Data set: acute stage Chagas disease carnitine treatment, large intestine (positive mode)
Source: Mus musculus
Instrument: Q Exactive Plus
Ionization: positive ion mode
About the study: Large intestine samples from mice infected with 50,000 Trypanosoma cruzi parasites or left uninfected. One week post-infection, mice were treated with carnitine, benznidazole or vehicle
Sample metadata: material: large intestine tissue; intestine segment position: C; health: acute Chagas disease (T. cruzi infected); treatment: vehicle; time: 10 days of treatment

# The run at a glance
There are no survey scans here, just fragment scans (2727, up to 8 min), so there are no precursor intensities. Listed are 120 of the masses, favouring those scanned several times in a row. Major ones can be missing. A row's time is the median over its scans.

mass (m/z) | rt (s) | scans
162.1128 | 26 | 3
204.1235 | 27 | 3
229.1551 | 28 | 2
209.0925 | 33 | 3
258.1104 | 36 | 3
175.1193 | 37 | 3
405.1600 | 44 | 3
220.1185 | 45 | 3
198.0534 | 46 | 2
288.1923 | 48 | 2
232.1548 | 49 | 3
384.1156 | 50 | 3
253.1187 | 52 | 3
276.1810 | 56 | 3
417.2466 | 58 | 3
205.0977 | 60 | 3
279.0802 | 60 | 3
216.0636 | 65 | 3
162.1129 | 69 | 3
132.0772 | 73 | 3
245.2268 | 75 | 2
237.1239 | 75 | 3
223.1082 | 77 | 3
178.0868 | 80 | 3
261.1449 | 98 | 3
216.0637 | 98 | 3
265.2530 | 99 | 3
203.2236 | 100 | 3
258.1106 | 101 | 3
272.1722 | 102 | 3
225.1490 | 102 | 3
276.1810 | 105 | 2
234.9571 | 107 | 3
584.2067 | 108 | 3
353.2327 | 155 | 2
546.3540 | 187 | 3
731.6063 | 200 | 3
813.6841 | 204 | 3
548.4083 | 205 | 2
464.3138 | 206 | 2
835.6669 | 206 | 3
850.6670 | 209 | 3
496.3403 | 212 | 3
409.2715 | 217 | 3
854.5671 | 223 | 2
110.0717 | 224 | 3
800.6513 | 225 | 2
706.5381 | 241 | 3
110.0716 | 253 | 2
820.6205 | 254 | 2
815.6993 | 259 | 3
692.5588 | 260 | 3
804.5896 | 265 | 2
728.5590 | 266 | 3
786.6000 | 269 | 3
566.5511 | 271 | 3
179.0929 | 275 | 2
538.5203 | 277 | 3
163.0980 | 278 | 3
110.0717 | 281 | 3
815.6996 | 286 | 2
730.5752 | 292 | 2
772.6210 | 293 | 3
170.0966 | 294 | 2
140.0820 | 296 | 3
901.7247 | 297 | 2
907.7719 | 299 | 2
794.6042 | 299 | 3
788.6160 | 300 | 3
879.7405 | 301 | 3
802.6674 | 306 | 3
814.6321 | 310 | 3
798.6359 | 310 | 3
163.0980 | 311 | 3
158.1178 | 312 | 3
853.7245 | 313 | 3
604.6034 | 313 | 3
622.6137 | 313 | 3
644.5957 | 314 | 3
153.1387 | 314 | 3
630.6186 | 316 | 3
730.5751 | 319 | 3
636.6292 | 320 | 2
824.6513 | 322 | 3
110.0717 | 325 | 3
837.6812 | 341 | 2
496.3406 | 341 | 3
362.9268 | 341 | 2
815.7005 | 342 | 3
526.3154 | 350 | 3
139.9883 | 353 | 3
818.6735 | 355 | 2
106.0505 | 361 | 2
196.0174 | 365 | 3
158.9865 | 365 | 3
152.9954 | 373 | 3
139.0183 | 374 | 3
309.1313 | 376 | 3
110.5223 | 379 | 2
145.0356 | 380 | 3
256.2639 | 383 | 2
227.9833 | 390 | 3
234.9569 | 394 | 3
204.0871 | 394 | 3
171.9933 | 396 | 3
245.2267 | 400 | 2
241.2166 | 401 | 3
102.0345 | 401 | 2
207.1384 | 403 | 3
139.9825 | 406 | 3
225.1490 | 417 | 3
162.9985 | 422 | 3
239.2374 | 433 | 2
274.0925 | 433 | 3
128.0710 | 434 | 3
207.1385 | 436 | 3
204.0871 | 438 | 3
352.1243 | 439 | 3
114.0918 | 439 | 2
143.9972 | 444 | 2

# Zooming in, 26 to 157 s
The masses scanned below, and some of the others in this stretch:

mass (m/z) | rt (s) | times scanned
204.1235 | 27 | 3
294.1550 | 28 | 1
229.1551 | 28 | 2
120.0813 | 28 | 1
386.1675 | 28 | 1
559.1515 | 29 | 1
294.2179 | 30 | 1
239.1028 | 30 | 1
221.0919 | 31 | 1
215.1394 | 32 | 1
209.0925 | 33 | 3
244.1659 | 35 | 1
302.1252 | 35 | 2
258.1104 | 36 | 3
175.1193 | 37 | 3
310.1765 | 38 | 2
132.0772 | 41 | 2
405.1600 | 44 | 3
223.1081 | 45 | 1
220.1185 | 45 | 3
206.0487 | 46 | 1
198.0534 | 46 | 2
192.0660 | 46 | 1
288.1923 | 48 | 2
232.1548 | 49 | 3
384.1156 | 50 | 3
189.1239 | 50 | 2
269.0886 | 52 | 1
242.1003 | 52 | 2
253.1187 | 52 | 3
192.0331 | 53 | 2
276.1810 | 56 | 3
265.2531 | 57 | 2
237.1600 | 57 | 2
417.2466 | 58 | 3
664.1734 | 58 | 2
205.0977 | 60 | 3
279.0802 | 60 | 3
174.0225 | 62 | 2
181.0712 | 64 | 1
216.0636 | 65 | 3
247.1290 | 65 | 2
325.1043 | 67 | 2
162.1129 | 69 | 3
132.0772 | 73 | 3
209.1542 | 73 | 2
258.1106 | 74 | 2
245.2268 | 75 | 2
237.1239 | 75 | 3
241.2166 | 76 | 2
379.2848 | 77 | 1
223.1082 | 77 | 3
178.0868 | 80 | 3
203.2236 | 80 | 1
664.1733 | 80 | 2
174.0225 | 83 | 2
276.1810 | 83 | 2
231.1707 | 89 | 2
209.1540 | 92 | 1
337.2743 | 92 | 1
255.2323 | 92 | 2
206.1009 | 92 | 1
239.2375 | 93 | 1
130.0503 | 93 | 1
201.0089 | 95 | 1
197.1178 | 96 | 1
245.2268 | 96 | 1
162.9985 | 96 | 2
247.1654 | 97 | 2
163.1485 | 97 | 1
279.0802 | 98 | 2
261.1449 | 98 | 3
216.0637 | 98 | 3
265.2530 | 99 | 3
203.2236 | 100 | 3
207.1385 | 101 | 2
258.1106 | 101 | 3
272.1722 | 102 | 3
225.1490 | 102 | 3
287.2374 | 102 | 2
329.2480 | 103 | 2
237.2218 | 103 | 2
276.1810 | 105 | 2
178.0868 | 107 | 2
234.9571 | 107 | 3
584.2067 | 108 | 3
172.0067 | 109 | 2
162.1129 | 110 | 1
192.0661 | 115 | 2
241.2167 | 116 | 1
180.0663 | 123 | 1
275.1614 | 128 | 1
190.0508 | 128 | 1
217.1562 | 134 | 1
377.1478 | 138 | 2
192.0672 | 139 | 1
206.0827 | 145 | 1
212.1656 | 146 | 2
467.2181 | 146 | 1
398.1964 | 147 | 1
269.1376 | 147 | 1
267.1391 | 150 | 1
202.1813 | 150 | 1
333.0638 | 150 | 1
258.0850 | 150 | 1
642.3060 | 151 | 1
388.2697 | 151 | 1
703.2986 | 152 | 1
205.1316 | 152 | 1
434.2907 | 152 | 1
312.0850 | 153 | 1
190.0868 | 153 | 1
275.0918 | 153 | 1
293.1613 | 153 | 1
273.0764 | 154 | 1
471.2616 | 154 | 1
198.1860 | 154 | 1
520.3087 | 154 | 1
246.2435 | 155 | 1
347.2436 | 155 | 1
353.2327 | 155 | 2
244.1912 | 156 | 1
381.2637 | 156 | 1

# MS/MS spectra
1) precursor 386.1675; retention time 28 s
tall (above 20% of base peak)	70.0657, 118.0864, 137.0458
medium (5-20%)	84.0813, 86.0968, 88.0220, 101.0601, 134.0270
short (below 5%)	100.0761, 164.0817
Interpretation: Fragments with one fitting formula: 118.0864 C5H12NO2+, 101.0601 C5H9O2+, 86.0968 C5H12N+, 84.0813 C5H10N+, 70.0657 C4H8N+. Commonly read as 70.0657 (proline immonium), though other structures fit.

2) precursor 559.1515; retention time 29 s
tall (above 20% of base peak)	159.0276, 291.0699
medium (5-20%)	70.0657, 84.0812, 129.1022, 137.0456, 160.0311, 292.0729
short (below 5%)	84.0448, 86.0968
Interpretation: Composition C20H24N8NaO10+; not identified further. Estimated probability 0.99. Class: Purine nucleosides.
Peak assignments:
70.0657 = C4H8N+
84.0812 = C5H10N+
129.1022 = C6H13N2O+

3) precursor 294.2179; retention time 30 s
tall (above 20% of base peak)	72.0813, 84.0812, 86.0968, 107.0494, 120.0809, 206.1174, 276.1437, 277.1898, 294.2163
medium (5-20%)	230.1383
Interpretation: Composition C16H28N3O2+; not identified further. Estimated probability 0.96.
Peak assignments:
72.0813 = C4H10N+
84.0812 = C5H10N+
86.0968 = C5H12N+
107.0494 = C7H7O+
120.0809 = C8H10N+
206.1174 = C12H16NO2+ loss of C4H12N2
294.2163 = C16H28N3O2+ precursor

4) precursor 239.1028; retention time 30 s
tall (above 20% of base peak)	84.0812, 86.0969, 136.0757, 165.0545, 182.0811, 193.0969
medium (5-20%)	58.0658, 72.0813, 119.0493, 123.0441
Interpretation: Level 3: C11H14N2O4 | [M+H]+ | Gly-Tyr or isomer | NCC(=O)NC(Cc1ccc(O)cc1)C(=O)O.
Peak assignments:
72.0813 = C4H10N+
84.0812 = C5H10N+
86.0969 = C5H12N+
119.0493 = C8H7O+
123.0441 = C7H7O2+
136.0757 = C8H10NO+
165.0545 = C9H9O3+ loss of C2H6N2O
182.0811 = C9H12NO3+ loss of C2H3NO
193.0969 = C10H13N2O2+ loss of CH2O2

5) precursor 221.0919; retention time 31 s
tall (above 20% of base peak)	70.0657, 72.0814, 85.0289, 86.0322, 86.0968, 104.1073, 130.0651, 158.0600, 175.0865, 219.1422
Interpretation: Composition C11H13N2O3+; not identified further. Estimated probability 0.97.
Possible structures for C11H12N2O3 [M+H]+ (probability):
Oxindolylalanine, NC(CC1C(=O)Nc2ccccc21)C(=O)O 0.20
O=CC1CC2(O)c3ccccc3NC2(O)N1 0.04
none of these 0.76
Peak assignments:
70.0657 = C4H8N+
85.0289 = C4H5O2+
130.0651 = C9H8N+ loss of C2H5NO3
158.0600 = C10H8NO+ loss of CH5NO2
175.0865 = C10H11N2O+ loss of CH2O2

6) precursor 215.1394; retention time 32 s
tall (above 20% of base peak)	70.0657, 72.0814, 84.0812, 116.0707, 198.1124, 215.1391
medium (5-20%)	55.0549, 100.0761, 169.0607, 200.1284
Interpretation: Likely formula C10H18N2O3 ([M+H]+, ion C10H19N2O3+). Estimated probability 0.95. Class: Carboxylic acids and derivatives.
Possible structures for C10H18N2O3 [M+H]+ (probability):
1-(5-aminopentanoyl)pyrrolidine-2-carboxylic acid, NCCCCC(=O)N1CCCC1C(=O)O (in silico) 0.19
none of these 0.81
Peak assignments:
55.0549 = C4H7+
70.0657 = C4H8N+
72.0814 = C4H10N+
84.0812 = C5H10N+
100.0761 = C5H10NO+
116.0707 = C5H10NO2+ loss of C5H9NO
198.1124 = C10H16NO3+ loss of NH3
215.1391 = C10H19N2O3+ precursor

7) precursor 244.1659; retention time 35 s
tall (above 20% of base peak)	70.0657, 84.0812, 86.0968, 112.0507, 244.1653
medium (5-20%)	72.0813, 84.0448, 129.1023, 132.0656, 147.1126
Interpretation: Likely formula C11H21N3O3 ([M+H]+, ion C11H22N3O3+). Estimated probability 0.94. Class: Carboxylic acids and derivatives.
Peak assignments:
70.0657 = C4H8N+
72.0813 = C4H10N+
84.0448 = C4H6NO+
84.0812 = C5H10N+
86.0968 = C5H12N+
112.0507 = C4H6N3O+
129.1023 = C6H13N2O+
132.0656 = C5H10NO3+
147.1126 = C6H15N2O2+ loss of C5H7NO
244.1653 = C11H22N3O3+ precursor

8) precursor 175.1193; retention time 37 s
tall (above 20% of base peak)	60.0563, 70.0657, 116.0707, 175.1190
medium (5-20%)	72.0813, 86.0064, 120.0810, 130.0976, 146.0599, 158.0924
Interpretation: Likely formula C6H14N4O2 ([M+H]+, ion C6H15N4O2+). Estimated probability 0.95. Class: Carboxylic acids and derivatives.
Possible structures for C6H14N4O2 [M+H]+ (probability):
Arginine, NC(N)=NCCCC(N)C(=O)O 0.44
none of these 0.56
Peak assignments:
70.0657 = C4H8N+
72.0813 = C4H10N+
116.0707 = C5H10NO2+ loss of CH5N3
130.0976 = C5H12N3O+ loss of CH3NO
158.0924 = C6H12N3O2+ loss of NH3
175.1190 = C6H15N4O2+ precursor

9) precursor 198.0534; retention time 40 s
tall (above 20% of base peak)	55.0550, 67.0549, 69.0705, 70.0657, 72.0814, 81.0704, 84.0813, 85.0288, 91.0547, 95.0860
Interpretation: Fragments with one fitting formula: 91.0547 C7H7+, 84.0813 C5H10N+, 72.0814 C4H10N+, 70.0657 C4H8N+, 67.0549 C5H7+, 55.0550 C4H7+. Commonly read as 91.0547 (benzyl or tropylium), 84.0813 (lysine or pipecolate immonium), 70.0657 (proline immonium), though other structures fit.

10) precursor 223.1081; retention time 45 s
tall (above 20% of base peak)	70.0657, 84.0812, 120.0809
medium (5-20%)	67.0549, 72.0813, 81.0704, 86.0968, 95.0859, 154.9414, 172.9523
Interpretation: Likely formula C11H14N2O3 ([M+H]+, ion C11H15N2O3+). Estimated probability 0.94.
Peak assignments:
67.0549 = C5H7+
70.0657 = C4H8N+
72.0813 = C4H10N+
81.0704 = C6H9+
84.0812 = C5H10N+
86.0968 = C5H12N+
95.0859 = C7H11+
120.0809 = C8H10N+

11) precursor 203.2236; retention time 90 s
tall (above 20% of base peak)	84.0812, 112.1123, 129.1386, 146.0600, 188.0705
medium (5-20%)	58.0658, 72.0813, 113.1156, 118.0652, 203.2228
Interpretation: Composition C10H27N4+; not identified further. Some main peaks are unassigned, so the spectrum may be mixed.

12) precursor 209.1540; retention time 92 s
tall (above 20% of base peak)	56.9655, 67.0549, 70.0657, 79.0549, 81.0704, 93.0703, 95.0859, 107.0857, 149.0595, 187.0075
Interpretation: Fragments with one fitting formula: 107.0857 C8H11+, 95.0859 C7H11+, 93.0703 C7H9+, 81.0704 C6H9+, 79.0549 C6H7+, 67.0549 C5H7+.

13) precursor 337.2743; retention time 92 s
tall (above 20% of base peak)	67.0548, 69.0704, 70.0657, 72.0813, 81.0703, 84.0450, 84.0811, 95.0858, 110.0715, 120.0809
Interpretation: Fragments with one fitting formula: 120.0809 C8H10N+, 110.0715 C5H8N3+, 95.0858 C7H11+, 84.0811 C5H10N+, 84.0450 C4H6NO+, 81.0703 C6H9+, 72.0813 C4H10N+, 70.0657 C4H8N+, 69.0704 C5H9+, 67.0548 C5H7+. Commonly read as 120.0809 (phenylalanine immonium), 110.0715 (histidine immonium), 84.0811 (lysine or pipecolate immonium), though other structures fit.

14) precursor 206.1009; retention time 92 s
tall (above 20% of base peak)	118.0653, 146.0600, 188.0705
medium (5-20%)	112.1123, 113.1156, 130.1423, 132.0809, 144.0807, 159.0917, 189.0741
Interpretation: [M+H]+ of C11H12N2O2, probably Tryptophan, NC(Cc1c[nH]c2ccccc12)C(=O)O. Estimated probability 0.72. Class: Indoles and derivatives. The selected precursor is its M+1 isotope peak.

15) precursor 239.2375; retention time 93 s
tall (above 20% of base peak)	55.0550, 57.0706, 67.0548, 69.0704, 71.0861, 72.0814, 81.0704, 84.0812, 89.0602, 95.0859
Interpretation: Fragments with one fitting formula: 95.0859 C7H11+, 81.0704 C6H9+, 71.0861 C5H11+, 69.0704 C5H9+, 67.0548 C5H7+, 57.0706 C4H9+, 55.0550 C4H7+.

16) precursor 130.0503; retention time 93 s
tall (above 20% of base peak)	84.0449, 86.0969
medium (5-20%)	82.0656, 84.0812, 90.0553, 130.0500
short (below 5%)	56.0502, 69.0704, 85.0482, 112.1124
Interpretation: [M+H]+ of C5H7NO3; probably Pyroglutamic acid, O=C1CCC(C(=O)O)N1 or a near isomer. Estimated probability 0.77. Class: Carboxylic acids and derivatives.
Possible structures for C5H7NO3 [M+H]+ (probability):
Pyroglutamic acid, O=C1CCC(C(=O)O)N1 0.39
4-hydroxy-2,3-dihydro-1H-pyrrole-2-carboxylic acid, O=C(O)C1CC(O)=CN1 0.03
none of these 0.58
Peak assignments:
56.0502 = C3H6N+ loss of C2H2O3
84.0449 = C4H6NO+ loss of CH2O2
130.0500 = C5H8NO3+ precursor

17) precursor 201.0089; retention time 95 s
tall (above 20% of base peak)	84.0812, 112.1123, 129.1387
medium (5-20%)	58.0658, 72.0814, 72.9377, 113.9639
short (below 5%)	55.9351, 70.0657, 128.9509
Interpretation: Reads as iron adduct ion (FeC7H10N2Na+). This scan alone may not settle the call. Estimated probability 0.92.

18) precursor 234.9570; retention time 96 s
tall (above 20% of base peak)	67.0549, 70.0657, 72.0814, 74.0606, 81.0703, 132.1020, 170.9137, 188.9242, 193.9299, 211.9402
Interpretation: Reads as inorganic or metal-containing ion. This scan alone may not settle the call. Estimated probability 0.78.

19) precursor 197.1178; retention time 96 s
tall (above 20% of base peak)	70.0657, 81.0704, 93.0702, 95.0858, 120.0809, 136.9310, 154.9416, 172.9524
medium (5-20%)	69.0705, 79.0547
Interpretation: Fragments with one fitting formula: 120.0809 C8H10N+, 95.0858 C7H11+, 93.0702 C7H9+, 81.0704 C6H9+, 79.0547 C6H7+, 69.0705 C5H9+. Commonly read as 120.0809 (phenylalanine immonium), though other structures fit.

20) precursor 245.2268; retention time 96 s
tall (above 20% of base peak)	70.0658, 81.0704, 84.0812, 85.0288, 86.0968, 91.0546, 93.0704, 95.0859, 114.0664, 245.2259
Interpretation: Fragments with one fitting formula: 95.0859 C7H11+, 93.0704 C7H9+, 91.0546 C7H7+, 81.0704 C6H9+. Commonly read as 91.0546 (benzyl or tropylium), though other structures fit.

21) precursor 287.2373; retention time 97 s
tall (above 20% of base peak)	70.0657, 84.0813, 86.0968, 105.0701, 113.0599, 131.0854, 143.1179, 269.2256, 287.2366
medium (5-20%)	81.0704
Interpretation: Fragments with one fitting formula: 131.0854 C10H11+, 105.0701 C8H9+, 86.0968 C5H12N+, 84.0813 C5H10N+, 81.0704 C6H9+, 70.0657 C4H8N+. Commonly read as 86.0968 (leucine or isoleucine immonium), 84.0813 (lysine or pipecolate immonium), 70.0657 (proline immonium), though other structures fit.

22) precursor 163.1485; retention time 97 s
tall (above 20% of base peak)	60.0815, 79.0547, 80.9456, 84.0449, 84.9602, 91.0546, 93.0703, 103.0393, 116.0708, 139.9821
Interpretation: Best ion formula, uncertain: C12H19+. Possibly formed in the source. Some main peaks are unassigned, so the spectrum may be mixed.

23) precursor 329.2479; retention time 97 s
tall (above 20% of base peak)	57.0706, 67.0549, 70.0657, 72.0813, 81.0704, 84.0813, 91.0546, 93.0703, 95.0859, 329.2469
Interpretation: Fragments with one fitting formula: 95.0859 C7H11+, 93.0703 C7H9+, 91.0546 C7H7+, 84.0813 C5H10N+, 81.0704 C6H9+, 72.0813 C4H10N+, 70.0657 C4H8N+, 67.0549 C5H7+, 57.0706 C4H9+. Commonly read as 91.0546 (benzyl or tropylium), 84.0813 (lysine or pipecolate immonium), 70.0657 (proline immonium), though other structures fit.

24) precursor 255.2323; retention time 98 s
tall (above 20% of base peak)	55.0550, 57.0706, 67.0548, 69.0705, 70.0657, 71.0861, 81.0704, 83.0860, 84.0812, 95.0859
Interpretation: Fragments with one fitting formula: 95.0859 C7H11+, 83.0860 C6H11+, 81.0704 C6H9+, 71.0861 C5H11+, 69.0705 C5H9+, 67.0548 C5H7+, 57.0706 C4H9+, 55.0550 C4H7+.

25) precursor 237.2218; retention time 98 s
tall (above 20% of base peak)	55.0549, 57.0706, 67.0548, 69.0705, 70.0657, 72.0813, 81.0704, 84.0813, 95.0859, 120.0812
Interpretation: Fragments with one fitting formula: 95.0859 C7H11+, 81.0704 C6H9+, 69.0705 C5H9+, 67.0548 C5H7+, 57.0706 C4H9+, 55.0549 C4H7+.

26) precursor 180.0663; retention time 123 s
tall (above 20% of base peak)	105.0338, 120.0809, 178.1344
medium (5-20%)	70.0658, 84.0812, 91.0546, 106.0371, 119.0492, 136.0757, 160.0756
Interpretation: Likely formula C9H9NO3 ([M+H]+, ion C9H10NO3+). Estimated probability 0.90.
Possible structures for C9H9NO3 [M+H]+ (probability):
Hippuric acid, O=C(O)CNC(=O)c1ccccc1 0.39
none of these 0.61
Peak assignments:
91.0546 = C7H7+ loss of C2H3NO3
105.0338 = C7H5O+ loss of C2H5NO2
119.0492 = C8H7O+ loss of CH3NO2
136.0757 = C8H10NO+ loss of CO2

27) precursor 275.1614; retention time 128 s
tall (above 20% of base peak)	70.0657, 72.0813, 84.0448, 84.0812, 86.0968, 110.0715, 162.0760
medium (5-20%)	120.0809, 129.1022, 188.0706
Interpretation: Likely formula C12H22N2O5 ([M+H]+, ion C12H23N2O5+). Estimated probability 0.97. Class: Carboxylic acids and derivatives.
Peak assignments:
70.0657 = C4H8N+
72.0813 = C4H10N+
84.0448 = C4H6NO+
84.0812 = C5H10N+
86.0968 = C5H12N+
120.0809 = C8H10N+
129.1022 = C6H13N2O+
162.0760 = C6H12NO4+

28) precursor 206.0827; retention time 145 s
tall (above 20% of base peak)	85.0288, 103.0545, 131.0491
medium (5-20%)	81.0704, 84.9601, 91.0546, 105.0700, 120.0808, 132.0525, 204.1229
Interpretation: Composition C11H12NO3+; not identified further. Estimated probability 0.91.
Peak assignments:
81.0704 = C6H9+
85.0288 = C4H5O2+
91.0546 = C7H7+
103.0545 = C8H7+
105.0700 = C8H9+
120.0808 = C8H10N+ loss of C3H2O3
131.0491 = C9H7O+ loss of C2H5NO2

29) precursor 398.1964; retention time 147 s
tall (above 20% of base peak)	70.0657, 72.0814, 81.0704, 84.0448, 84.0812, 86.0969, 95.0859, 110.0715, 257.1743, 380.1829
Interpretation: The ion is best explained as C23H28NO5+.
Peak assignments:
70.0657 = C4H8N+
72.0814 = C4H10N+
81.0704 = C6H9+
84.0448 = C4H6NO+
84.0812 = C5H10N+
86.0969 = C5H12N+
95.0859 = C7H11+

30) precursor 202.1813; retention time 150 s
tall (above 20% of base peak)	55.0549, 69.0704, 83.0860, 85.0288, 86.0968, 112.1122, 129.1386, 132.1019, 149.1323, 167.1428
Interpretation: Composition C11H24NO2+; not identified further. Estimated probability 0.92.
Peak assignments:
55.0549 = C4H7+
69.0704 = C5H9+
83.0860 = C6H11+
85.0288 = C4H5O2+
86.0968 = C5H12N+
112.1122 = C7H14N+ loss of C4H10O2
132.1019 = C6H14NO2+ loss of C5H10
149.1323 = C11H17+ loss of 2 H2O + NH3
167.1428 = C11H19O+ loss of H2O + NH3

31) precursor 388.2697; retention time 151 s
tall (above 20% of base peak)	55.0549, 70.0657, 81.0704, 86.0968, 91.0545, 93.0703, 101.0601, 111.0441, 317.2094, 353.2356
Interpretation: Best ion formula, uncertain: C20H38NO6+. Estimated probability 0.84.
Peak assignments:
55.0549 = C4H7+
81.0704 = C6H9+
91.0545 = C7H7+
93.0703 = C7H9+
101.0601 = C5H9O2+
111.0441 = C6H7O2+

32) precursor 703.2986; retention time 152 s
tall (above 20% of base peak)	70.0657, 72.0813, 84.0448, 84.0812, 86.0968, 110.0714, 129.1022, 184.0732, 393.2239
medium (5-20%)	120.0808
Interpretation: Fragments with one fitting formula: 120.0808 C8H10N+, 110.0714 C5H8N3+, 86.0968 C5H12N+, 84.0812 C5H10N+, 84.0448 C4H6NO+, 72.0813 C4H10N+, 70.0657 C4H8N+. Commonly read as 120.0808 (phenylalanine immonium), 110.0714 (histidine immonium), 84.0812 (lysine or pipecolate immonium), though other structures fit.

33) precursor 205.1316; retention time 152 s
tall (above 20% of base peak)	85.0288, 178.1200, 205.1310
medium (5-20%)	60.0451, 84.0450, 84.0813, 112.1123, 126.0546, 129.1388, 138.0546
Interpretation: Composition C10H18N2NaO+; not identified further. This scan alone may not settle the call. Estimated probability 0.93.
Peak assignments:
60.0451 = C2H6NO+
84.0450 = C4H6NO+
84.0813 = C5H10N+
112.1123 = C7H14N+ loss of C3H4NNaO
129.1388 = C7H17N2+ loss of C3HNaO
178.1200 = C9H17NNaO+ loss of HCN
205.1310 = C10H18N2NaO+ precursor

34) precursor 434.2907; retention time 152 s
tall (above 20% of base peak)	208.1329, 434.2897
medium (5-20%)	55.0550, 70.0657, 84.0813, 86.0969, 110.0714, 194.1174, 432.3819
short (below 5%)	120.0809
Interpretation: Best ion formula, uncertain: C25H40NO5+. Estimated probability 0.69.
Peak assignments:
55.0550 = C4H7+
70.0657 = C4H8N+
84.0813 = C5H10N+
86.0969 = C5H12N+
120.0809 = C8H10N+
194.1174 = C11H16NO2+
208.1329 = C12H18NO2+
434.2897 = C25H40NO5+ precursor

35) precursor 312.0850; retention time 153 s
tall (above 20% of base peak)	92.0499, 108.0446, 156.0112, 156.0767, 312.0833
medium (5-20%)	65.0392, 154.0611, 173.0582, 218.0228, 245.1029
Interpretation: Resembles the [M+H]+ spectrum of Sulfamethylthiazole (Cc1csc(NS(=O)(=O)c2ccc(N)cc2)n1, m/z 270.0365); the precursor differs by +C3H6. Formula C13H17N3O2S2, [M+H]+. Treat the relationship as a lead only.
Peak assignments:
65.0392 = C5H5+
92.0499 = C6H6N+
108.0446 = C6H6NO+
156.0112 = C6H6NO2S+
156.0767 = C6H10N3O2+
312.0833 = C13H18N3O2S2+ precursor

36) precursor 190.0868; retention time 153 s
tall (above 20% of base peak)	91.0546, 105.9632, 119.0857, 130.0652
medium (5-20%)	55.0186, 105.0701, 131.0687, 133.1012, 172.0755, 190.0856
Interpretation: Composition C11H12NO2+; not identified further. Estimated probability 1.00.
Peak assignments:
55.0186 = C3H3O+
91.0546 = C7H7+ loss of C4H5NO2
105.0701 = C8H9+ loss of C3H3NO2
119.0857 = C9H11+ loss of C2HNO2
130.0652 = C9H8N+ loss of C2H4O2
172.0755 = C11H10NO+ loss of H2O
190.0856 = C11H12NO2+ precursor

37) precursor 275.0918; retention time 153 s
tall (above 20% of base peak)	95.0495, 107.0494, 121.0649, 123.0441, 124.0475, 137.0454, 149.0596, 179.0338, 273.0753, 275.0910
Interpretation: Likely formula C15H14O5 ([M+H]+, ion C15H15O5+). Estimated probability 0.96.
Possible structures for C15H14O5 [M+H]+ (probability):
3'-Hydroxy-O-desmethylangolensin, CC(C(=O)c1ccc(O)c(O)c1O)c1ccc(O)cc1 0.18
5'-Hydroxy-O-desmethylangolensin, CC(C(=O)c1cc(O)c(O)cc1O)c1ccc(O)cc1 0.17
6'-Hydroxy-O-desmethylangolensin, CC(C(=O)c1c(O)cc(O)cc1O)c1ccc(O)cc1 0.05
2,5-dihydroxy-4-[1-(4-hydroxyphenyl)ethyl]benzoic acid, CC(c1ccc(O)cc1)c1cc(O)c(C(=O)O)cc1O 0.04
none of these 0.56
Peak assignments:
95.0495 = C6H7O+
107.0494 = C7H7O+
121.0649 = C8H9O+
123.0441 = C7H7O2+
137.0454 = C4H9O5+
149.0596 = C9H9O2+
179.0338 = C9H7O4+ loss of C6H8O
275.0910 = C15H15O5+ precursor

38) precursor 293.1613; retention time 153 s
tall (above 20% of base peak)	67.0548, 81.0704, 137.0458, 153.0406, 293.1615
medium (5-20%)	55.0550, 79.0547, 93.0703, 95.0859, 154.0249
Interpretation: Formula candidates: C14H21N4O3+ 0.46. Fragments with one fitting formula: 95.0859 C7H11+, 93.0703 C7H9+, 81.0704 C6H9+, 79.0547 C6H7+, 67.0548 C5H7+, 55.0550 C4H7+.

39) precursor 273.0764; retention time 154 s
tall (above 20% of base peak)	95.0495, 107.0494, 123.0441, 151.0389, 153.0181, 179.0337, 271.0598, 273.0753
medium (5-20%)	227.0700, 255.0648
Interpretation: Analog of Dihydrodaidzein (O=C1c2ccc(O)cc2OCC1c1ccc(O)cc1); mass difference +15.9949, +O. So [M+H]+ of C15H12O5. Reads as an extra oxygen (hydroxylated or oxidized form). The formula is firmer than the structure.
Peak assignments:
95.0495 = C6H7O+
107.0494 = C7H7O+
123.0441 = C7H7O2+
151.0389 = C8H7O3+
153.0181 = C7H5O4+
179.0337 = C9H7O4+ loss of C6H6O
227.0700 = C14H11O3+ loss of CH2O2
255.0648 = C15H11O4+ loss of H2O
273.0753 = C15H13O5+ precursor

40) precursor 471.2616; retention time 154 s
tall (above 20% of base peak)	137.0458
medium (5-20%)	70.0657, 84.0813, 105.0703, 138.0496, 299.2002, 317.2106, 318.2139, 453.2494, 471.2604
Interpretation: Formula candidates: C25H35N4O5+ 0.10. Fragments with one fitting formula: 105.0703 C8H9+, 84.0813 C5H10N+, 70.0657 C4H8N+.

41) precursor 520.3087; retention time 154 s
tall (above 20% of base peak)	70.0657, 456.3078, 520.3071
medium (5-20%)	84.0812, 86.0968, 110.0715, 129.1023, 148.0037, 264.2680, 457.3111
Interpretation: Best ion formula, uncertain: C27H47NNaO5S+. This scan alone may not settle the call. Estimated probability 0.74.
Peak assignments:
70.0657 = C4H8N+
84.0812 = C5H10N+
86.0968 = C5H12N+
456.3078 = C26H43NNaO4+ loss of CH4OS
520.3071 = C27H47NNaO5S+ precursor

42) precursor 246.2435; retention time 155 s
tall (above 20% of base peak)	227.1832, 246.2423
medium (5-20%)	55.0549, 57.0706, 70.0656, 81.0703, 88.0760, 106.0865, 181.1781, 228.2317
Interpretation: Composition C14H32NO2+; not identified further. Estimated probability 0.99. Class: Fatty Acyls.
Peak assignments:
55.0549 = C4H7+
57.0706 = C4H9+
81.0703 = C6H9+
228.2317 = C14H30NO+ loss of H2O
246.2423 = C14H32NO2+ precursor

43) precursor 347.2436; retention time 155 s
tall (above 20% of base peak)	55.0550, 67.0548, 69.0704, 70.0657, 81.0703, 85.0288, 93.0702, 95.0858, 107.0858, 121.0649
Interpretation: Fragments with one fitting formula: 107.0858 C8H11+, 95.0858 C7H11+, 93.0702 C7H9+, 85.0288 C4H5O2+, 81.0703 C6H9+, 70.0657 C4H8N+, 69.0704 C5H9+, 67.0548 C5H7+, 55.0550 C4H7+. Commonly read as 70.0657 (proline immonium), though other structures fit.

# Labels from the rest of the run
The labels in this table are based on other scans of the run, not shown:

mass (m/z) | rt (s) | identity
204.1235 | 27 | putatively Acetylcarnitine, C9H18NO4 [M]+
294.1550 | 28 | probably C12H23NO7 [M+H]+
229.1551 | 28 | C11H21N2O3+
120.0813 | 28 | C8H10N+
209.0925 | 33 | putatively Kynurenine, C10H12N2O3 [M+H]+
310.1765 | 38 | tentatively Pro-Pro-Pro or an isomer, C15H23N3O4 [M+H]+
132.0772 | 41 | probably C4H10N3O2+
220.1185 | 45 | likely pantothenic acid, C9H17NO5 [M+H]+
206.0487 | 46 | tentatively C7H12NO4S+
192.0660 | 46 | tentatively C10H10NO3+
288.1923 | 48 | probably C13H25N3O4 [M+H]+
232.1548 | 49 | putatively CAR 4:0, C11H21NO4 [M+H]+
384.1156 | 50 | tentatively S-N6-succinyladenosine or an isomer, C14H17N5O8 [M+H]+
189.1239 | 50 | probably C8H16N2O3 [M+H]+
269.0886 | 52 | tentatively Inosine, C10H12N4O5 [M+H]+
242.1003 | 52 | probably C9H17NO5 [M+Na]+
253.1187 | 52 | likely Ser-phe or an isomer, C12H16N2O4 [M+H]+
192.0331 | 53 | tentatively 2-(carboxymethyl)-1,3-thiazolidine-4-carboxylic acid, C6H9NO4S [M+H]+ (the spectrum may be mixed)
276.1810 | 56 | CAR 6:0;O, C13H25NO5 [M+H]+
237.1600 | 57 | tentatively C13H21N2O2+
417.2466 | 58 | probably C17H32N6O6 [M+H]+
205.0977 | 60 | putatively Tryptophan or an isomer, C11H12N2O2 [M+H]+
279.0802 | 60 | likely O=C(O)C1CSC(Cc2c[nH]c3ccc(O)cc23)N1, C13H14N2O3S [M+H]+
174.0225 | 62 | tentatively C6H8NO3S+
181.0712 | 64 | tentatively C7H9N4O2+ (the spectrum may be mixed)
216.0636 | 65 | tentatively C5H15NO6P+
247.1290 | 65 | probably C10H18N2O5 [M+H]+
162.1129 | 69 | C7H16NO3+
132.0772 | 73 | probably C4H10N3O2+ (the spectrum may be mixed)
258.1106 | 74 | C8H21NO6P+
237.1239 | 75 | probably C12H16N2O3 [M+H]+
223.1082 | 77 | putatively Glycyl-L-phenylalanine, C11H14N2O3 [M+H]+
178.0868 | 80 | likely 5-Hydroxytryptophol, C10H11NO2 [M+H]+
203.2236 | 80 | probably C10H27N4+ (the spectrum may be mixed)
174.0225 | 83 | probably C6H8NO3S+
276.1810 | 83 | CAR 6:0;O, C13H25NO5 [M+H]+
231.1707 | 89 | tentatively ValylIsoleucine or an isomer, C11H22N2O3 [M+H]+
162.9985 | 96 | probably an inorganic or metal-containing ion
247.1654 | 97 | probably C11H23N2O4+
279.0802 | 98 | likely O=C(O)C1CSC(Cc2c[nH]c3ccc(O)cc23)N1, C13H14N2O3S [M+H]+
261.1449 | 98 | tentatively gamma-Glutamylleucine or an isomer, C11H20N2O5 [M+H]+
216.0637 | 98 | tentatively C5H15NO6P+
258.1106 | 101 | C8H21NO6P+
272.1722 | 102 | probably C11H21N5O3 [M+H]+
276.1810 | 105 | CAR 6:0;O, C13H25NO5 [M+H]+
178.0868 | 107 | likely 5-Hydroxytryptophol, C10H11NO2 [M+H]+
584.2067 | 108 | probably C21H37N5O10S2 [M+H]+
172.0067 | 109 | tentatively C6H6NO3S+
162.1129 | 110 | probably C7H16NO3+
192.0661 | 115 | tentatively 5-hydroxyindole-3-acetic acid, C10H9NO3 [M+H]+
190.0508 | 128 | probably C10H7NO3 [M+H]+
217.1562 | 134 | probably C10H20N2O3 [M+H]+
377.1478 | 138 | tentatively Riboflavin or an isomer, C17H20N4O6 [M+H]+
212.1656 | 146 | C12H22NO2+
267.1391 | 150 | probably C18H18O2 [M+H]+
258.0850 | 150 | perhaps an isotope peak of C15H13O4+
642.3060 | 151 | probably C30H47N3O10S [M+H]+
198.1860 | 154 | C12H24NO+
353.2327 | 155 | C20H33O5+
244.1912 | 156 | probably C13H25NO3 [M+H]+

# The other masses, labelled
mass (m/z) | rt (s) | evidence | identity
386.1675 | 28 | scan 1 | unassigned
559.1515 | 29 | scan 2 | C20H24N8NaO10+
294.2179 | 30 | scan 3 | C16H28N3O2+
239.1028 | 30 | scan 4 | tentatively Gly-Tyr or an isomer, C11H14N2O4 [M+H]+
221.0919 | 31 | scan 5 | C11H13N2O3+
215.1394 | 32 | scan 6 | probably C10H18N2O3 [M+H]+
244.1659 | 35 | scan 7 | probably C11H21N3O3 [M+H]+
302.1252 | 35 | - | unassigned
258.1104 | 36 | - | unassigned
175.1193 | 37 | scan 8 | probably C6H14N4O2 [M+H]+
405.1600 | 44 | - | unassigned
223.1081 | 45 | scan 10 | probably C11H14N2O3 [M+H]+
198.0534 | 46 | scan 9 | unassigned
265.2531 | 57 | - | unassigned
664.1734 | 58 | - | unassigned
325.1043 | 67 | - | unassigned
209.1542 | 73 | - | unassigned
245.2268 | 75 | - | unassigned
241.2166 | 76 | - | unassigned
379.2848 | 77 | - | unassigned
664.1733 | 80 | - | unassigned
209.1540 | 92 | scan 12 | unassigned
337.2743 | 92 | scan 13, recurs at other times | unassigned (perhaps background, or a peak's tail)
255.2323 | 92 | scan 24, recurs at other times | unassigned (perhaps background, or a peak's tail)
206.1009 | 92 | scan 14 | perhaps an isotope peak of C11H13N2O2+
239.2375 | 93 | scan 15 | unassigned
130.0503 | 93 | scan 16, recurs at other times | likely Pyroglutamic acid or an isomer, C5H7NO3 [M+H]+ (perhaps background, or a peak's tail)
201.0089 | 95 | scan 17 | probably an iron adduct ion
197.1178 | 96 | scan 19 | unassigned
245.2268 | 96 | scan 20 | unassigned
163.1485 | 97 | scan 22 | tentatively C12H19+ (the spectrum may be mixed)
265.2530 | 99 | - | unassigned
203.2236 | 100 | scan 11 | probably C10H27N4+ (the spectrum may be mixed)
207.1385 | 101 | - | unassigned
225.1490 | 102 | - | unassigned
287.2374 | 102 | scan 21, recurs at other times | unassigned (perhaps background, or a peak's tail)
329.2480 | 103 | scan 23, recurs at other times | unassigned (perhaps background, or a peak's tail)
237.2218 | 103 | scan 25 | unassigned
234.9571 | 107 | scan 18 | probably an inorganic or metal-containing ion
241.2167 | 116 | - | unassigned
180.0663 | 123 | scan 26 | probably C9H9NO3 [M+H]+
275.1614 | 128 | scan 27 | probably C12H22N2O5 [M+H]+
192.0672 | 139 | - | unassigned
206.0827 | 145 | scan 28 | C11H12NO3+
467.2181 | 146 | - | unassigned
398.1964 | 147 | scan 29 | C23H28NO5+
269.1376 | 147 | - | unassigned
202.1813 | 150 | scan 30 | C11H24NO2+
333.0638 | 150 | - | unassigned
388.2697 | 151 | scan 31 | tentatively C20H38NO6+
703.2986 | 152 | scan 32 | unassigned
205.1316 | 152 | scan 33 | probably C10H18N2NaO+
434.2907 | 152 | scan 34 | tentatively C25H40NO5+
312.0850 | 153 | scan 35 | probably C13H17N3O2S2 [M+H]+
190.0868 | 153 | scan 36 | C11H12NO2+
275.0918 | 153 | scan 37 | probably C15H14O5 [M+H]+
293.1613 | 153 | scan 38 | unassigned
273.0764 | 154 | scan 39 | probably C15H12O5 [M+H]+
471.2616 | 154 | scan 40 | unassigned
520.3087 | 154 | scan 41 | tentatively C27H47NNaO5S+
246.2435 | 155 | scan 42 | C14H32NO2+
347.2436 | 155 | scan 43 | unassigned
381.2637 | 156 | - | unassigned